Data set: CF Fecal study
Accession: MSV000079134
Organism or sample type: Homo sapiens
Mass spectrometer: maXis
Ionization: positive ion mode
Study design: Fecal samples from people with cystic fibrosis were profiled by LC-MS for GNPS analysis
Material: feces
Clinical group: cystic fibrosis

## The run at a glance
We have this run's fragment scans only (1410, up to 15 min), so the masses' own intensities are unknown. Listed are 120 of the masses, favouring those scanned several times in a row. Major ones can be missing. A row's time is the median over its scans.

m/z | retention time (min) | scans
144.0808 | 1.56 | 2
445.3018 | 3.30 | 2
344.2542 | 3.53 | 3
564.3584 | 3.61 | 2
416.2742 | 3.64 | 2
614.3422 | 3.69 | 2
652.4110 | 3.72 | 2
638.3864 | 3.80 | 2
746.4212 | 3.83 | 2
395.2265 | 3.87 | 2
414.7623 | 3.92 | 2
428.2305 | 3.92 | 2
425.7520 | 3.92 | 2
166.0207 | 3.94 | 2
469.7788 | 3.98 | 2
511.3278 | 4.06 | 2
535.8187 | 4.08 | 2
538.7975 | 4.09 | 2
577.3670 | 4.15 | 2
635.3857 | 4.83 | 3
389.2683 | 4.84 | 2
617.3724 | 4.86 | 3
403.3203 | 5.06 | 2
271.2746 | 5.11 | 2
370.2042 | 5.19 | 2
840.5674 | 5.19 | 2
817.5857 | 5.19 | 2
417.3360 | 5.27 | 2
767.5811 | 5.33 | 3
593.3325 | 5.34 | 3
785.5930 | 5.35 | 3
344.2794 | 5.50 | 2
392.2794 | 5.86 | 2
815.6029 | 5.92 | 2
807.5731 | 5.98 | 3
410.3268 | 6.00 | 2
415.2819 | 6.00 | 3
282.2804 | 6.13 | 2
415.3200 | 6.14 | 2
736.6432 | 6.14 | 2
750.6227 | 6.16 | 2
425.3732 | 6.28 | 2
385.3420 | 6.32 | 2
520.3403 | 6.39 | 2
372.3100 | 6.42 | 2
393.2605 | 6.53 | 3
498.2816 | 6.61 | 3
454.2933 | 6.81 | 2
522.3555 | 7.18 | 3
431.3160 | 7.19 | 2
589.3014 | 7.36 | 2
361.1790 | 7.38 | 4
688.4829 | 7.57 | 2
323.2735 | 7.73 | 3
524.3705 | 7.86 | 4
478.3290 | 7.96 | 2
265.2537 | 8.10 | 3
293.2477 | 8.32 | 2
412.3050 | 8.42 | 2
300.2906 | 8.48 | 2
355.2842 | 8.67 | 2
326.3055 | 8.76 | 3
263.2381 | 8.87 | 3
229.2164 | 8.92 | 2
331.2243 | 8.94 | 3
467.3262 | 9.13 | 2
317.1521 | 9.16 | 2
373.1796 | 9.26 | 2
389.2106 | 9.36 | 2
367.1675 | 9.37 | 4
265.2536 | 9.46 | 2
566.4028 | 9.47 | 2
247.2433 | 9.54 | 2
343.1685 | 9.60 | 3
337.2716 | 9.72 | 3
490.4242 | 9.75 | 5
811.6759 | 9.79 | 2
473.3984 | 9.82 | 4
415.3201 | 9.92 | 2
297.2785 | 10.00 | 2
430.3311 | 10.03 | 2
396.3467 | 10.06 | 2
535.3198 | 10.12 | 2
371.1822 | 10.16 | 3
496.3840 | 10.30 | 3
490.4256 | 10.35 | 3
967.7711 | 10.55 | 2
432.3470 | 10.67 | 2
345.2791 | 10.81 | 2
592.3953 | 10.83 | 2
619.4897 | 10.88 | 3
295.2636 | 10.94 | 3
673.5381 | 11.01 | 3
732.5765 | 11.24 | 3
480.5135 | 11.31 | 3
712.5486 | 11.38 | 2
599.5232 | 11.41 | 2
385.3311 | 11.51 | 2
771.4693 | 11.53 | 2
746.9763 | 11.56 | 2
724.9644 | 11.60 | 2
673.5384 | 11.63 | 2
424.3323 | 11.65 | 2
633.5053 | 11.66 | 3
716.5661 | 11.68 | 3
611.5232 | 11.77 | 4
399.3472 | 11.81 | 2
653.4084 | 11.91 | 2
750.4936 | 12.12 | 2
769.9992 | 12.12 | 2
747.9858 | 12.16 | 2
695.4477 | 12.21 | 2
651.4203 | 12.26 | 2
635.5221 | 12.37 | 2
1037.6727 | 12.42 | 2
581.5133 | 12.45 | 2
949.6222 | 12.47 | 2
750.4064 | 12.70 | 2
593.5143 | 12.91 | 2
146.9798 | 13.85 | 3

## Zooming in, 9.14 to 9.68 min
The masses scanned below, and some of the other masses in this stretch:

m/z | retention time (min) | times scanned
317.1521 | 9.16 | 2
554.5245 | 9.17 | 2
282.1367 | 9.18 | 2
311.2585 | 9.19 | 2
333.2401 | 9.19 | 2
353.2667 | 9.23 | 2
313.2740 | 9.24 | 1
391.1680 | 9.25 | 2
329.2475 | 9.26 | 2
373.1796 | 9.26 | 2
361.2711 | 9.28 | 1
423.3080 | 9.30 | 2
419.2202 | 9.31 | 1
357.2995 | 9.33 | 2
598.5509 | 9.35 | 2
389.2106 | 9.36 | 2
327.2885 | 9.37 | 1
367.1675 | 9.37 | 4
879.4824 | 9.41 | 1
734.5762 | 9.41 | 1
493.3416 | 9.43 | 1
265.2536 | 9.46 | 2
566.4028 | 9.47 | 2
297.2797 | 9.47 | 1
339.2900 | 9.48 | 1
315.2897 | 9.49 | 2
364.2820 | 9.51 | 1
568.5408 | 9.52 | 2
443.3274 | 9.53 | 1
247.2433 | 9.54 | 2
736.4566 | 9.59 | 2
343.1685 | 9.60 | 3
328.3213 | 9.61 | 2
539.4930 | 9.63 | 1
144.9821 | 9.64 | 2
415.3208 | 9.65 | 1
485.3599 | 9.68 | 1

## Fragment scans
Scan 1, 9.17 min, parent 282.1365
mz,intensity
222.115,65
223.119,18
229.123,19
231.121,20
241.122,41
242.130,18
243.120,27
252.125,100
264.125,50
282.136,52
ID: Losses from the precursor: H2O to 264.125, CH2O to 252.125, C2H4O2 to 222.115. Ranked ion formulas (unconfirmed): C13H21N3O2P+, score 0.09. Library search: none.

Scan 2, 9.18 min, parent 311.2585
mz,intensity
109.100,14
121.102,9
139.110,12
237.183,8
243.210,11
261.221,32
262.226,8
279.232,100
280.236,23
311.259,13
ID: Composition C19H35O3+; not identified further. A better scan would help confirm this.
Assigned peaks: 311.259 = C19H35O3+ (precursor); 279.232 = C18H31O2+ (loss of CH4O); 261.221 = C18H29O+; 243.210 = C18H27+; 109.100 = C8H13+

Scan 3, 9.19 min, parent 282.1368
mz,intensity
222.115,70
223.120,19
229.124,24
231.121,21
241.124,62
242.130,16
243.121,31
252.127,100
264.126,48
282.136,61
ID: Losses from the precursor: H2O to 264.126, CH2O to 252.127, C2H4O2 to 222.115. Ranked ion formulas (unconfirmed): C13H21N3O2P+, score 0.14. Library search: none.

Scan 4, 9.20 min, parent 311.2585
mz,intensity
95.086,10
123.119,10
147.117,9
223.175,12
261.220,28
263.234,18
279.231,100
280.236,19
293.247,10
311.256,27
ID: A weak lead: FA 18:2;O methyl ester, C19H34O3, [M+H]+.
Assigned peaks: 311.256 = C19H35O3+ (precursor); 293.247 = C19H33O2+ (loss of H2O); 279.231 = C18H31O2+ (loss of CH4O); 261.220 = C18H29O+; 147.117 = C11H15+; 95.086 = C7H11+

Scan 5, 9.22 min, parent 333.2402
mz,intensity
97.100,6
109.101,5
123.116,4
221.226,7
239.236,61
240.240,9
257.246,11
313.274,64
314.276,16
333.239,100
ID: Appears at about the same time as scan 4, and together they fit one molecule, C19H34O3, as [M+H]+ there and [M+Na]+ here. So this ion is probably C19H34NaO3+.

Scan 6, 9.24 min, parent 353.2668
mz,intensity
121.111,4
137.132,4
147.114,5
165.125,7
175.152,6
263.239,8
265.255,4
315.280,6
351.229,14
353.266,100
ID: Composition C19H38NaO4+; not identified further. This ion alone may not settle the call.

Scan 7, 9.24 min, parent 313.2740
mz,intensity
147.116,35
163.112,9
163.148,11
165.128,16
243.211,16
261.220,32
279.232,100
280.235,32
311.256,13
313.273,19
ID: Composition C19H37O3+; not identified further.
Assigned peaks: 313.273 = C19H37O3+ (precursor); 279.232 = C18H31O2+; 261.220 = C18H29O+; 243.211 = C18H27+; 165.128 = C11H17O+; 163.148 = C12H19+; 163.112 = C11H15O+; 147.116 = C11H15+

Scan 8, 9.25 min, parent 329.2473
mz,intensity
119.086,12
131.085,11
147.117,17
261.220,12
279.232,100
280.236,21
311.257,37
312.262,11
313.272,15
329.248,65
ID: Best ion formula, uncertain: C22H33O2+.
Assigned peaks: 329.248 = C22H33O2+ (precursor); 279.232 = C18H31O2+ (loss of C4H2); 261.220 = C18H29O+ (loss of C4H4O); 147.117 = C11H15+; 131.085 = C10H11+; 119.086 = C9H11+

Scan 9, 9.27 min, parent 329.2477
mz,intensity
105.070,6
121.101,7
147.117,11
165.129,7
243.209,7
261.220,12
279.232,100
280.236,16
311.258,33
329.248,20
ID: Best ion formula, uncertain: C22H33O2+.
Assigned peaks: 329.248 = C22H33O2+ (precursor); 279.232 = C18H31O2+ (loss of C4H2); 261.220 = C18H29O+ (loss of C4H4O); 243.209 = C18H27+ (loss of C4H6O2); 147.117 = C11H15+; 121.101 = C9H13+; 105.070 = C8H9+

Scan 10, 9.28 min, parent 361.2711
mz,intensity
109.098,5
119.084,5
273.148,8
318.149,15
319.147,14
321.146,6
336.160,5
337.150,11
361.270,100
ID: Composition C21H38NaO3+; not identified further. This ion alone may not settle the call.

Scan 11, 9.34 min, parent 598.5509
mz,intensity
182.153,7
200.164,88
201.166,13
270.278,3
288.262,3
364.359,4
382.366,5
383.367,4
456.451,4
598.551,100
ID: Best ion formula, uncertain: C35H72N3O4+.
Assigned peaks: 598.551 = C35H72N3O4+ (precursor); 456.451 = C27H58N3O2+; 382.366 = C24H48NO2+; 364.359 = C24H46NO+; 200.164 = C11H22NO2+; 182.153 = C11H20NO+

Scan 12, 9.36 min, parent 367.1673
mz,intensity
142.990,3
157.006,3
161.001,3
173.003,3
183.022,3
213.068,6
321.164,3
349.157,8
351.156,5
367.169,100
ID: Losses from the precursor: H2O to 349.157. Formula: undetermined. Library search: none.

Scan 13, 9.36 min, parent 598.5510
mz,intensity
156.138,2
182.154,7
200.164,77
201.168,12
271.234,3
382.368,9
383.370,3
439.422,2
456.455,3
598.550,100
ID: Best ion formula, uncertain: C35H72N3O4+.
Assigned peaks: 598.550 = C35H72N3O4+ (precursor); 382.368 = C24H48NO2+; 200.164 = C11H22NO2+; 182.154 = C11H20NO+

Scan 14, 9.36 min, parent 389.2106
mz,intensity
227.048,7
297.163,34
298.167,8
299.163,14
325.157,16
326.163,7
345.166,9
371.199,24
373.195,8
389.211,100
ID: Losses from the precursor: H2O to 371.199. Formula: undetermined. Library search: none.

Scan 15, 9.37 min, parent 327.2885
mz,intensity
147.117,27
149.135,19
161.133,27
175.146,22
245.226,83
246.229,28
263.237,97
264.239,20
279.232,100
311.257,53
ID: Composition C20H39O3+; not identified further.
Assigned peaks: 311.257 = C19H35O3+ (loss of CH4); 279.232 = C18H31O2+; 263.237 = C18H31O+; 245.226 = C18H29+; 161.133 = C12H17+; 147.117 = C11H15+

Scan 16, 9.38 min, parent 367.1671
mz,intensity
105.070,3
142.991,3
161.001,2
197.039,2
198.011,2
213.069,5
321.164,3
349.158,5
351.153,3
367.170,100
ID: Low-mass fragments fit 105.070 C8H9+. Formula: undetermined. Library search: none.

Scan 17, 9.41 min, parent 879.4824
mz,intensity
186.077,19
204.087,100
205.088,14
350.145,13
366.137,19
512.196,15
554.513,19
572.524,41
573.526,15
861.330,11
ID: Formula: undetermined. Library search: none.

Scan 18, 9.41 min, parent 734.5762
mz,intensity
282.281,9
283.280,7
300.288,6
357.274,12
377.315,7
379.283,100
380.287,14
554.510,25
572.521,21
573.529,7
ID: Losses from the precursor: C6H10O5 to 572.521, C6H12O6 to 554.510. Formula: undetermined. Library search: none.

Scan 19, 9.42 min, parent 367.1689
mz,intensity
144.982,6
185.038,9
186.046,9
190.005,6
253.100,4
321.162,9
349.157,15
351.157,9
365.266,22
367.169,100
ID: Losses from the precursor: H2O to 349.157, CH2O2 to 321.162. Formula: undetermined. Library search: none.

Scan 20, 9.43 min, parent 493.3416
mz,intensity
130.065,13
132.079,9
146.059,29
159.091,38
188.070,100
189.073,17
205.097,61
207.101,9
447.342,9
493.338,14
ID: C31H45N2O3+; most likely C31H44N2O3 as [M+H]+. No structure assigned. Likely class: Carboxylic acids and derivatives.
Assigned peaks: 493.338 = C31H45N2O3+ (precursor); 205.097 = C11H13N2O2+; 188.070 = C11H10NO2+; 159.091 = C10H11N2+; 146.059 = C9H8NO+; 130.065 = C9H8N+

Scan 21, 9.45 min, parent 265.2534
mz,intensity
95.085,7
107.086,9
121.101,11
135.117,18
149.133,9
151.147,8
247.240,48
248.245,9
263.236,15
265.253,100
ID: Composition C18H33O+; not identified further. Likely class: Fatty Acyls.
Assigned peaks: 265.253 = C18H33O+ (precursor); 247.240 = C18H31+ (loss of H2O); 149.133 = C11H17+; 135.117 = C10H15+; 121.101 = C9H13+; 107.086 = C8H11+; 95.085 = C7H11+

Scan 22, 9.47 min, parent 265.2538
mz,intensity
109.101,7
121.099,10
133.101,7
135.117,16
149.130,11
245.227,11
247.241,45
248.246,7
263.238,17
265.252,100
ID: Composition C18H33O+; not identified further.
Assigned peaks: 265.252 = C18H33O+ (precursor); 247.241 = C18H31+ (loss of H2O); 135.117 = C10H15+; 133.101 = C10H13+; 109.101 = C8H13+

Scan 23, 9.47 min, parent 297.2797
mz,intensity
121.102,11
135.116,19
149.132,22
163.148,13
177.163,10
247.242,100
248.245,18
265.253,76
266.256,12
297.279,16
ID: Composition C19H37O2+; not identified further.
Assigned peaks: 297.279 = C19H37O2+ (precursor); 265.253 = C18H33O+ (loss of CH4O); 247.242 = C18H31+; 163.148 = C12H19+; 149.132 = C11H17+; 135.116 = C10H15+; 121.102 = C9H13+

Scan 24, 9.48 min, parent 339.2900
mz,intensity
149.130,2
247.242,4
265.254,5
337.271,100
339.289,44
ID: Best ion formula, uncertain: C21H39O3+. A better scan would help confirm this.

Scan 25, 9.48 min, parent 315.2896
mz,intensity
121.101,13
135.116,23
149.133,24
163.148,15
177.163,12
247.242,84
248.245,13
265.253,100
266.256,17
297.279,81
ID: C19H39O3+; most likely C19H38O3 as [M+H]+. No structure assigned. Likely class: Fatty Acyls.
Assigned peaks: 297.279 = C19H37O2+ (loss of H2O); 265.253 = C18H33O+; 247.242 = C18H31+; 163.148 = C12H19+; 149.133 = C11H17+; 135.116 = C10H15+; 121.101 = C9H13+
Possible structures for C19H38O3 [M+H]+ (probability): methyl 10-hydroxyoctadecanoate, CCCCCCCCC(O)CCCCCCCCC(=O)OC: 0.15; methyl 11-hydroxyoctadecanoate, CCCCCCCC(O)CCCCCCCCCC(=O)OC: 0.11; Methyl 12-hydroxyoctadecanoate, CCCCCCC(O)CCCCCCCCCCC(=O)OC: 0.09; methyl 13-hydroxyoctadecanoate, CCCCCC(O)CCCCCCCCCCCC(=O)OC: 0.09; methyl (9R)-9-hydroxyoctadecanoate, CCCCCCCCCC(O)CCCCCCCC(=O)OC: 0.09; not listed: 0.47

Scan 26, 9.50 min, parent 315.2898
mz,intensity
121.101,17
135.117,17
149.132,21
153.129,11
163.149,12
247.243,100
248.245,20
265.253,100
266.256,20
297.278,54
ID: C19H39O3+; most likely C19H38O3 as [M+H]+. No structure assigned.
Assigned peaks: 297.278 = C19H37O2+ (loss of H2O); 265.253 = C18H33O+; 247.243 = C18H31+; 163.149 = C12H19+; 149.132 = C11H17+; 135.117 = C10H15+; 121.101 = C9H13+
Possible structures for C19H38O3 [M+H]+ (probability): methyl 10-hydroxyoctadecanoate, CCCCCCCCC(O)CCCCCCCCC(=O)OC: 0.15; methyl 11-hydroxyoctadecanoate, CCCCCCCC(O)CCCCCCCCCC(=O)OC: 0.11; Methyl 12-hydroxyoctadecanoate, CCCCCCC(O)CCCCCCCCCCC(=O)OC: 0.09; methyl 13-hydroxyoctadecanoate, CCCCCC(O)CCCCCCCCCCCC(=O)OC: 0.09; methyl (9R)-9-hydroxyoctadecanoate, CCCCCCCCCC(O)CCCCCCCC(=O)OC: 0.09; not listed: 0.47

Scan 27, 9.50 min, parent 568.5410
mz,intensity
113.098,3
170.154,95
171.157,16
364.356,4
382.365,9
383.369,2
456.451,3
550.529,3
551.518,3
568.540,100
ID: Ranked ion formulas (unconfirmed): C34H70N3O3+, score 0.78. If right, neutral C34H69N3O3, [M+H]+. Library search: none.

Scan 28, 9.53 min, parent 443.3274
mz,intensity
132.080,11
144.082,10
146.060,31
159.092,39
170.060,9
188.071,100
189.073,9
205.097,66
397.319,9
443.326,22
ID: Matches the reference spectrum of C16:0 N-Acyl Tryptophan. Formula C27H42N2O3, ion [M+H]+, structure CCCCCCCCCCCCCCCC(=O)NC(Cc1c[nH]c2ccccc12)C(=O)O. Chain isomers are possible.
Assigned peaks: 443.326 = C27H43N2O3+ (precursor); 397.319 = C26H41N2O+ (loss of CH2O2); 205.097 = C11H13N2O2+; 188.071 = C11H10NO2+; 170.060 = C11H8NO+; 159.092 = C10H11N2+; 146.060 = C9H8NO+; 132.080 = C9H10N+

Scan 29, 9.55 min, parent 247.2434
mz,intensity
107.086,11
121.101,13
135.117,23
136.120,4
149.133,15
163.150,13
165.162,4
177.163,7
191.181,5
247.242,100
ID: Composition C18H31+; not identified further.
Assigned peaks: 247.242 = C18H31+ (precursor); 177.163 = C13H21+ (loss of C5H10); 149.133 = C11H17+ (loss of C7H14); 135.117 = C10H15+; 121.101 = C9H13+; 107.086 = C8H11+

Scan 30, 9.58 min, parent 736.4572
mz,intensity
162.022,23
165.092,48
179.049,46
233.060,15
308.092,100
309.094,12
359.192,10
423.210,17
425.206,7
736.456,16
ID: C39H66N3O8S+; most likely C39H65N3O8S as [M+H]+. No structure assigned.
Assigned peaks: 736.456 = C39H66N3O8S+ (precursor); 423.210 = C21H31N2O7+; 162.022 = C5H8NO3S+

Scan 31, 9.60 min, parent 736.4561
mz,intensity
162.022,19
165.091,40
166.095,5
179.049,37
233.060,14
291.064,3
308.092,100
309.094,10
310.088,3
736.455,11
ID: Composition C39H66N3O8S+; not identified further.
Assigned peaks: 736.455 = C39H66N3O8S+ (precursor); 165.091 = C10H13O2+; 162.022 = C5H8NO3S+

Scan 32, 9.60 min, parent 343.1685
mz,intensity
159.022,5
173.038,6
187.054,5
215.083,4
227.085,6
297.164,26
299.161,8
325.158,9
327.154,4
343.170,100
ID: Losses from the precursor: H2O to 325.158, CH2O2 to 297.164. Formula: undetermined. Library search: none.

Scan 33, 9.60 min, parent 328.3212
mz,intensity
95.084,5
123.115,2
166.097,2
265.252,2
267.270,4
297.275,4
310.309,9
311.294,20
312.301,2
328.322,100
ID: C20H42NO2+; most likely C20H41NO2 as [M+H]+. No structure assigned. Likely class: Organonitrogen compounds.
Assigned peaks: 328.322 = C20H42NO2+ (precursor); 311.294 = C20H39O2+ (loss of NH3); 310.309 = C20H40NO+ (loss of H2O); 265.252 = C18H33O+; 95.084 = C7H11+

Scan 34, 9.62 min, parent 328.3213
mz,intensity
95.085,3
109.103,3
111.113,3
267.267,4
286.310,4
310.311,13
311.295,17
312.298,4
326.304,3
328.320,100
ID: C20H42NO2+; most likely C20H41NO2 as [M+H]+. No structure assigned.
Assigned peaks: 328.320 = C20H42NO2+ (precursor); 311.295 = C20H39O2+ (loss of NH3); 310.311 = C20H40NO+ (loss of H2O); 286.310 = C18H40NO+ (loss of C2H2O); 267.267 = C18H35O+ (loss of C2H7NO); 95.085 = C7H11+

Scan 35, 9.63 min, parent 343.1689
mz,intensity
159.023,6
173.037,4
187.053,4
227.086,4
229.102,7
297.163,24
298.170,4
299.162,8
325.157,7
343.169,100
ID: Losses from the precursor: H2O to 325.157, CH2O2 to 297.163. Formula: undetermined. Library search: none.

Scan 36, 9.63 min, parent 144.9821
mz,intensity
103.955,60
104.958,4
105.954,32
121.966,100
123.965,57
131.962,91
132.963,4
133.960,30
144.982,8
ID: Reads as inorganic or metal-containing ion.

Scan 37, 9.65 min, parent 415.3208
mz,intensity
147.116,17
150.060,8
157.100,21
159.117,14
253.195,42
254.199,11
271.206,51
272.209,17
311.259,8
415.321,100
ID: C27H42O3, [M+H]+: diosgenin or an isomer (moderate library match). CC1CCC2(OC1)OC1CC3C4CC=C5CC(O)CCC5(C)C4CCC3(C)C1C2C. Class: Lipids and lipid-like molecules / Prenol lipids.
Assigned peaks: 415.321 = C27H43O3+ (precursor); 271.206 = C19H27O+; 253.195 = C19H25+; 159.117 = C12H15+; 157.100 = C12H13+; 147.116 = C11H15+

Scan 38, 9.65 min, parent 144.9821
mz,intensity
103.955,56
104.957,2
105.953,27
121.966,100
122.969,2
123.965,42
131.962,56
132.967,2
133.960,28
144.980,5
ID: Reads as inorganic or metal-containing ion.

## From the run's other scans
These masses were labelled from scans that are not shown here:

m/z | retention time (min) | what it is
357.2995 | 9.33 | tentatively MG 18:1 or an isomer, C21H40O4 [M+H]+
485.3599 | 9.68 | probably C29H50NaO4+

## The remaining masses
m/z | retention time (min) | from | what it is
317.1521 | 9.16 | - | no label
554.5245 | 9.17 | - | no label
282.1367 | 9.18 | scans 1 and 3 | no label
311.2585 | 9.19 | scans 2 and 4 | tentatively FA 18:2;O methyl ester, C19H34O3 [M+H]+
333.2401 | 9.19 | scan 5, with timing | probably [M+Na]+ of the molecule that gives 311.2585 (tentatively FA 18:2;O methyl ester)
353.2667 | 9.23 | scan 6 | probably C19H38NaO4+
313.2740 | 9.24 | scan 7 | C19H37O3+
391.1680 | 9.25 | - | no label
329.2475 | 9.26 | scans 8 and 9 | tentatively C22H33O2+
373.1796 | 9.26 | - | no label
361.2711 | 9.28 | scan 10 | probably C21H38NaO3+
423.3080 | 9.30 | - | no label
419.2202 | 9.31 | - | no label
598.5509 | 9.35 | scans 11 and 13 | tentatively C35H72N3O4+
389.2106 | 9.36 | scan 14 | no label
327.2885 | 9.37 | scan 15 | C20H39O3+
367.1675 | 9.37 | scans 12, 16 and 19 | no label
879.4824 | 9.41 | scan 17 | no label
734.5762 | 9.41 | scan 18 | no label
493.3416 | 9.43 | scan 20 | probably C31H44N2O3 [M+H]+
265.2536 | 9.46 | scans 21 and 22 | C18H33O+
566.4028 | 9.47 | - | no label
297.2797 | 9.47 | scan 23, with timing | probably [M+H-H2O]+ of the molecule that gives 315.2897 (C19H38O3)
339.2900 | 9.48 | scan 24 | tentatively C21H39O3+
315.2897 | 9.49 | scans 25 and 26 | probably C19H38O3 [M+H]+
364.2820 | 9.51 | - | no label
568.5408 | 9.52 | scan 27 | no label
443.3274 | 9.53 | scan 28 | putatively C16:0 N-Acyl Tryptophan or an isomer, C27H42N2O3 [M+H]+
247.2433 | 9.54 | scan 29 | C18H31+
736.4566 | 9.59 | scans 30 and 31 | probably C39H65N3O8S [M+H]+
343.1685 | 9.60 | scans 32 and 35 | no label
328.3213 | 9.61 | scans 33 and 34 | probably C20H41NO2 [M+H]+
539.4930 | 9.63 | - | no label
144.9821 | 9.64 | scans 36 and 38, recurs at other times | probably an inorganic or metal-containing ion (perhaps background, or a peak's tail)
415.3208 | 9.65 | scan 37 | tentatively diosgenin or an isomer, C27H42O3 [M+H]+

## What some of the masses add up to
- At 9.19 min, 2 masses probably come from one molecule, tentatively FA 18:2;O methyl ester (C19H34O3): 311.2585 [M+H]+ and 333.2401 [M+Na]+.
- At 9.49 min, 2 masses probably come from one molecule, C19H38O3: 315.2897 [M+H]+ and 297.2797 [M+H-H2O]+.